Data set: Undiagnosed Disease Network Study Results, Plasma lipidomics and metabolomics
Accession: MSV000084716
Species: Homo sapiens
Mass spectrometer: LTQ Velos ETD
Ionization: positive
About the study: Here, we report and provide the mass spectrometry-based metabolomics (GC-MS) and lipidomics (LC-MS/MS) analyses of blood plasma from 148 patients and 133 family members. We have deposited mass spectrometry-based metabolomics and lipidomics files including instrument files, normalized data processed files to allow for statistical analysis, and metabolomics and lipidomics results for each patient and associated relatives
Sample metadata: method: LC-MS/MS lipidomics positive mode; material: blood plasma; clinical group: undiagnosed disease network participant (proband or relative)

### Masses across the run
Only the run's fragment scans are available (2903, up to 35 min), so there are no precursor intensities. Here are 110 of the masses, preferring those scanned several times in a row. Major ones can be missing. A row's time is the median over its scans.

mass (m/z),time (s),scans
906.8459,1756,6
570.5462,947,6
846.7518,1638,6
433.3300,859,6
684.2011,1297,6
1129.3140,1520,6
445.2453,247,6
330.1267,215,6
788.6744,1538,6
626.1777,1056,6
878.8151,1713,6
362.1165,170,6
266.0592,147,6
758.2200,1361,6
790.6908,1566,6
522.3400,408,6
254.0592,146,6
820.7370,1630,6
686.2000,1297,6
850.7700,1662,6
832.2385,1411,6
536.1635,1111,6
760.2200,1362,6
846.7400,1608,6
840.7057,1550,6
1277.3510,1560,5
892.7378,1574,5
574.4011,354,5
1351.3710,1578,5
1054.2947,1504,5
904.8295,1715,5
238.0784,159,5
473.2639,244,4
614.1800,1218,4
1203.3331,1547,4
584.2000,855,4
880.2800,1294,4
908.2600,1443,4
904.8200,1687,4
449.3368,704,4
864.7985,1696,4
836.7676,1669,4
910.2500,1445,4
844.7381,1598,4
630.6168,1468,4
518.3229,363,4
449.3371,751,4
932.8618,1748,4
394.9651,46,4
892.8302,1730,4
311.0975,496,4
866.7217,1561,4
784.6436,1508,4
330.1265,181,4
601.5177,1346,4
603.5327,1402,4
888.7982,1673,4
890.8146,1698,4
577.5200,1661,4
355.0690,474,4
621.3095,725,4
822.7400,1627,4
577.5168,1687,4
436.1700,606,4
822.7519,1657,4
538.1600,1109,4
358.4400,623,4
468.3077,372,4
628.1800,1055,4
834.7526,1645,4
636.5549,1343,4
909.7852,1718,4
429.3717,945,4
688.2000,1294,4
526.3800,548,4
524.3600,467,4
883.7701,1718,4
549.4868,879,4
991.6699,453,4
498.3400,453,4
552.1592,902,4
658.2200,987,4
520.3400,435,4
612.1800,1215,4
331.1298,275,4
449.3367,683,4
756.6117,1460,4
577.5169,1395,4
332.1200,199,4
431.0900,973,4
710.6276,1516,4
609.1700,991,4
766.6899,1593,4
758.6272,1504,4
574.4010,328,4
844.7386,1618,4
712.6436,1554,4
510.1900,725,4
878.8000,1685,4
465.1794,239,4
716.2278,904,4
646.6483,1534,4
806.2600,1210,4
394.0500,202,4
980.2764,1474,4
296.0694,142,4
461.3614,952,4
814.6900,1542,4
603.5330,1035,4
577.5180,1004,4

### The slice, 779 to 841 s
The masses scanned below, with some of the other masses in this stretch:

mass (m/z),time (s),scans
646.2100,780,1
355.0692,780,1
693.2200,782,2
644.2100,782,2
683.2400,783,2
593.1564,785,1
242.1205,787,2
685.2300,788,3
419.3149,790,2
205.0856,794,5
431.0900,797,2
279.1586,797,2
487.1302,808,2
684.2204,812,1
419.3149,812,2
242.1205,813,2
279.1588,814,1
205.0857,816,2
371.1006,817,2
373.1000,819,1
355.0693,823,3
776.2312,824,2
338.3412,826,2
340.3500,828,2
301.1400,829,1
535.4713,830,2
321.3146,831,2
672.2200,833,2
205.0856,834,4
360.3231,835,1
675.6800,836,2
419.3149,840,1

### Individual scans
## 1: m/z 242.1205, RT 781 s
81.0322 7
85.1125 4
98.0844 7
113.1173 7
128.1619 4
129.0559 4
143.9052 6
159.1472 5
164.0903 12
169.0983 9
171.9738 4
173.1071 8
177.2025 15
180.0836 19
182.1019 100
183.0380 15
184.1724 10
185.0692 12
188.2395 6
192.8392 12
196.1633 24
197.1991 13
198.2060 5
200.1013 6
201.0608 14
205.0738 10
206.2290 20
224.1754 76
Best ion formula, uncertain: C12H20NO2S+. This scan alone may not settle the call. Some main peaks are unassigned, so the spectrum may be mixed.

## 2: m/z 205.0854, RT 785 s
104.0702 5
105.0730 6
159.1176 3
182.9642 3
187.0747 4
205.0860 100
Best ion formula, uncertain: C12H13O3+.

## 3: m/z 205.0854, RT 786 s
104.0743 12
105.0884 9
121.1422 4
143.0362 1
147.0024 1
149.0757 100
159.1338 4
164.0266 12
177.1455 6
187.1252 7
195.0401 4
Best ion formula, uncertain: C12H13O3+. This scan alone may not settle the call. Some main peaks are unassigned, so the spectrum may be mixed.

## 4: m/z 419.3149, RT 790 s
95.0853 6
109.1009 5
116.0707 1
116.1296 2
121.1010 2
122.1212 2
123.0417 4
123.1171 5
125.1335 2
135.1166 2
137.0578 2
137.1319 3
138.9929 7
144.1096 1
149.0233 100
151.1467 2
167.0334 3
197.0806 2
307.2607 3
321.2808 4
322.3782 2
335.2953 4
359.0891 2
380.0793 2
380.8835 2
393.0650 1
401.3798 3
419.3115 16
Likely formula C26H42O4 ([M+H]+, ion C26H43O4+). (p = 0.76). Class: Benzene and substituted derivatives.
Possible structures for C26H42O4 [M+H]+ (probability):
- Diisononyl phthalate, CC(C)CCCCCCOC(=O)c1ccccc1C(=O)OCCCCCCC(C)C: 11%
- Octyl decyl phthalate, CCCCCCCCCCOC(=O)c1ccccc1C(=O)OCCCCCCCC: 7%
- Dinonyl phthalate, CCCCCCCCCOC(=O)c1ccccc1C(=O)OCCCCCCCCC: 6%
- bis(2-ethylheptyl) benzene-1,2-dicarboxylate, CCCCCC(CC)COC(=O)c1ccccc1C(=O)OCC(CC)CCCCC: 4%
- 1-O-heptyl 2-O-(9-methyldecyl) benzene-1,2-dicarboxylate, CCCCCCCOC(=O)c1ccccc1C(=O)OCCCCCCCCC(C)C: 4%
- none of these: 68%
Annotated peaks:
- 95.0853 = C7H11+
- 109.1009 = C8H13+
- 123.1171 = C9H15+
- 149.0233 = C8H5O3+
- 419.3115 = precursor

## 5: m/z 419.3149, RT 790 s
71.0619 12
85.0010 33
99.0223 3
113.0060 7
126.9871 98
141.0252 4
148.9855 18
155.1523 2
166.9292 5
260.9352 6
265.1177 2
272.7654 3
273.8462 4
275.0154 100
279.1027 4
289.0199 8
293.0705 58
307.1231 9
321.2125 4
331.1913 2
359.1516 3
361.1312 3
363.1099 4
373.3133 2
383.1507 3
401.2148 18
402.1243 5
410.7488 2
Best ion formula, uncertain: C26H43O4+. Some main peaks are unassigned, so the spectrum may be mixed.

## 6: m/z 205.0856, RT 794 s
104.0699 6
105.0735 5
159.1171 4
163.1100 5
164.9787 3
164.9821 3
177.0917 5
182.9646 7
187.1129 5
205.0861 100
Best ion formula, uncertain: C12H13O3+. This scan alone may not settle the call.

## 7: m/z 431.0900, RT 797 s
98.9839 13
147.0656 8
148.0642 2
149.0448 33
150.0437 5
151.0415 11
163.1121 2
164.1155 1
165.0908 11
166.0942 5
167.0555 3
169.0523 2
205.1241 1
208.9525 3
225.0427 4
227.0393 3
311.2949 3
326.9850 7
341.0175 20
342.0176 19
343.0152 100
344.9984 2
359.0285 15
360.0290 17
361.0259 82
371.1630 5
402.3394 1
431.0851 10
Likely inorganic or metal-containing ion. This scan alone may not settle the call. (p = 0.78)

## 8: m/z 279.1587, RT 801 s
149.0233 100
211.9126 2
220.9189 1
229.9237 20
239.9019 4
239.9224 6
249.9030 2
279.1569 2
Likely formula C16H22O4 ([M+H]+, ion C16H23O4+). (p = 0.92). Class: Benzene and substituted derivatives.
Annotated peaks:
- 149.0233 = C8H5O3+
- 279.1569 = precursor

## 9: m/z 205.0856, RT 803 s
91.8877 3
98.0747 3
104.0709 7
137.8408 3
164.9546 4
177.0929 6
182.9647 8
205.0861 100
Composition C12H13O3+; not identified further. This scan alone may not settle the call.

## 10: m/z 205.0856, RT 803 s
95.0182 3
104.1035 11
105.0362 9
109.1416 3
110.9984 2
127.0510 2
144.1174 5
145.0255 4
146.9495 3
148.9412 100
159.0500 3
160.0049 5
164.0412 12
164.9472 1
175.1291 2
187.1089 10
Composition C12H13O3+; not identified further. This scan alone may not settle the call. Some main peaks are unassigned, so the spectrum may be mixed.

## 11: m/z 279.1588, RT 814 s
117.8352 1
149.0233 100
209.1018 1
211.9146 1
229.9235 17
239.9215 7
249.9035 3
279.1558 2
Likely formula C16H22O4 ([M+H]+, ion C16H23O4+). (p = 0.92). Class: Benzene and substituted derivatives.
Annotated peaks:
- 149.0233 = C8H5O3+
- 279.1558 = precursor

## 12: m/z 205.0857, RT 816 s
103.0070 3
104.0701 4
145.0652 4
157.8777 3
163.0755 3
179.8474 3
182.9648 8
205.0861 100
Best ion formula, uncertain: C12H13O3+. This scan alone may not settle the call.

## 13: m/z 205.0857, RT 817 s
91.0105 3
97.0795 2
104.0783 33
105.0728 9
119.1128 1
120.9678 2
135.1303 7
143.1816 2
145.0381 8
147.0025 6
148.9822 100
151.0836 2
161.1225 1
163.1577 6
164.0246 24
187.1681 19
Best ion formula, uncertain: C12H13O3+. This scan alone may not settle the call. Some main peaks are unassigned, so the spectrum may be mixed.

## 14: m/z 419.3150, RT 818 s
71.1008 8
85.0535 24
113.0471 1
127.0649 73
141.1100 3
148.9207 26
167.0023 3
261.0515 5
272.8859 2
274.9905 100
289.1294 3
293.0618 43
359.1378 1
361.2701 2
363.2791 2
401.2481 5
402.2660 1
Composition C26H43O4+; not identified further. This scan alone may not settle the call. Some main peaks are unassigned, so the spectrum may be mixed.

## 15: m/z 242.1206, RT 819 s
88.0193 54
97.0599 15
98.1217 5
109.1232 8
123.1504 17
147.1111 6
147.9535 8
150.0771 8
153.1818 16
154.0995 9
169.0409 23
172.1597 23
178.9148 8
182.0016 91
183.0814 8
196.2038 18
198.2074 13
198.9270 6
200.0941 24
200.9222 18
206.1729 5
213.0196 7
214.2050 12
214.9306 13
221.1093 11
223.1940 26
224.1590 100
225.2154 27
Best ion formula, uncertain: C12H20NO2S+. This scan alone may not settle the call. Some main peaks are unassigned, so the spectrum may be mixed.

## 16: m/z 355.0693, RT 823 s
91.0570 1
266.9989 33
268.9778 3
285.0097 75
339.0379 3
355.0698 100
Likely siloxane background ion. (p = 0.95)

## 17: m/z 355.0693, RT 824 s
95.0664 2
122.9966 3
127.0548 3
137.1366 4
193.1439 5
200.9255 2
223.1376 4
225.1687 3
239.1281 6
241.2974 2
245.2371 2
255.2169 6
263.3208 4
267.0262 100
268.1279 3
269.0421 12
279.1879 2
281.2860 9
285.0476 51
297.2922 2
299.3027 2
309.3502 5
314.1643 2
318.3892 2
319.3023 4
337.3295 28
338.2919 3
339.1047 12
Likely siloxane background ion. This scan alone may not settle the call. (p = 0.93)

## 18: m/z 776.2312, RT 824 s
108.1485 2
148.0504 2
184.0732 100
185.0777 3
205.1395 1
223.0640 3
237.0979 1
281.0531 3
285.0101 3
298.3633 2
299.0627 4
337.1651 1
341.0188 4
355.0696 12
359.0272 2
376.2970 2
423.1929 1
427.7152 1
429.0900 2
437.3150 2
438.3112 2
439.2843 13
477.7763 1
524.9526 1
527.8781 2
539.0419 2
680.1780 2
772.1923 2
Likely siloxane background ion. (p = 0.95)

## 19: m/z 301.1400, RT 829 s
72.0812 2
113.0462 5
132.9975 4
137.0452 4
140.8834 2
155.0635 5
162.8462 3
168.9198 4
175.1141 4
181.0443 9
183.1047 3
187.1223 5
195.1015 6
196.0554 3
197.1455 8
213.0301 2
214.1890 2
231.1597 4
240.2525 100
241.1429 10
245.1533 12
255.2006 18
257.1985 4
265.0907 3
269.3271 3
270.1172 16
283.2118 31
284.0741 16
Best ion formula, uncertain: C16H22NaO4+. This scan alone may not settle the call. Some main peaks are unassigned, so the spectrum may be mixed.

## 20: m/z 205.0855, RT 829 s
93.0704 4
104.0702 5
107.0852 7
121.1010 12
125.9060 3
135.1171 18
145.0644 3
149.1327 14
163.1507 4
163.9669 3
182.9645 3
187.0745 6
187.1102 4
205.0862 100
Composition C12H13O3+; not identified further. This scan alone may not settle the call.

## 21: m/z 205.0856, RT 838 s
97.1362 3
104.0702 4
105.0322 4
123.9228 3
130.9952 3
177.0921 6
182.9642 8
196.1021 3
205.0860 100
Best ion formula, uncertain: C12H13O3+. This scan alone may not settle the call.

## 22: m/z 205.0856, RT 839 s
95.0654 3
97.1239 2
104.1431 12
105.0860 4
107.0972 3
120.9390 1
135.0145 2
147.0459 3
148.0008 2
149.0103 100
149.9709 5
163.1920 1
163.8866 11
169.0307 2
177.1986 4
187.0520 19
Best ion formula, uncertain: C12H13O3+. This scan alone may not settle the call. Some main peaks are unassigned, so the spectrum may be mixed.

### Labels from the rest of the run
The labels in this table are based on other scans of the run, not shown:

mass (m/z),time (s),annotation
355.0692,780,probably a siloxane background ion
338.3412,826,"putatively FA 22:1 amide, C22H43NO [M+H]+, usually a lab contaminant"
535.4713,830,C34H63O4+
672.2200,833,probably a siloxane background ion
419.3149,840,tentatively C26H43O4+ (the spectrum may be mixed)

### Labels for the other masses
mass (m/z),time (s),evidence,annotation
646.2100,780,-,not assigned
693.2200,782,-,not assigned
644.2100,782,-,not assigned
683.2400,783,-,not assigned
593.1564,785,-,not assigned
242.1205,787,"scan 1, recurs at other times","tentatively C12H20NO2S+ (the spectrum may be mixed) (perhaps background, or a peak's tail)"
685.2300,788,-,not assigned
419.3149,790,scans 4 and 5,probably C26H42O4 [M+H]+
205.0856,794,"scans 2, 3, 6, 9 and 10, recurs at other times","tentatively C12H13O3+ (perhaps background, or a peak's tail)"
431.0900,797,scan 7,probably an inorganic or metal-containing ion
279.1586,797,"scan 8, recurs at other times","probably C16H22O4 [M+H]+ (perhaps background, or a peak's tail)"
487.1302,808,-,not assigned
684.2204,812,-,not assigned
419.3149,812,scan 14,probably C26H43O4+ (the spectrum may be mixed)
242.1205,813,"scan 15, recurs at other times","tentatively C12H20NO2S+ (the spectrum may be mixed) (perhaps background, or a peak's tail)"
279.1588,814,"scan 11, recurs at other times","probably C16H22O4 [M+H]+ (perhaps background, or a peak's tail)"
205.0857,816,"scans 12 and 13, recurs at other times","tentatively C12H13O3+ (perhaps background, or a peak's tail)"
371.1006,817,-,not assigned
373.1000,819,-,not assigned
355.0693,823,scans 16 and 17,probably a siloxane background ion
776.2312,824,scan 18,probably a siloxane background ion
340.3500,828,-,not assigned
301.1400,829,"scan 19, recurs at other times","tentatively C16H22NaO4+ (the spectrum may be mixed) (perhaps background, or a peak's tail)"
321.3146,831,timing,"probably [M+H-NH3]+ of the molecule that gives 338.3412 (putatively FA 22:1 amide), usually a lab contaminant"
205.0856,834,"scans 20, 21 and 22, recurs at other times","probably C12H13O3+ (perhaps background, or a peak's tail)"
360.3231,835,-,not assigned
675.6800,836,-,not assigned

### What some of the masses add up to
- At 826 s, 2 masses probably come from one molecule, putatively FA 22:1 amide (C22H43NO), usually a lab contaminant: 338.3412 [M+H]+ and 321.3146 [M+H-NH3]+.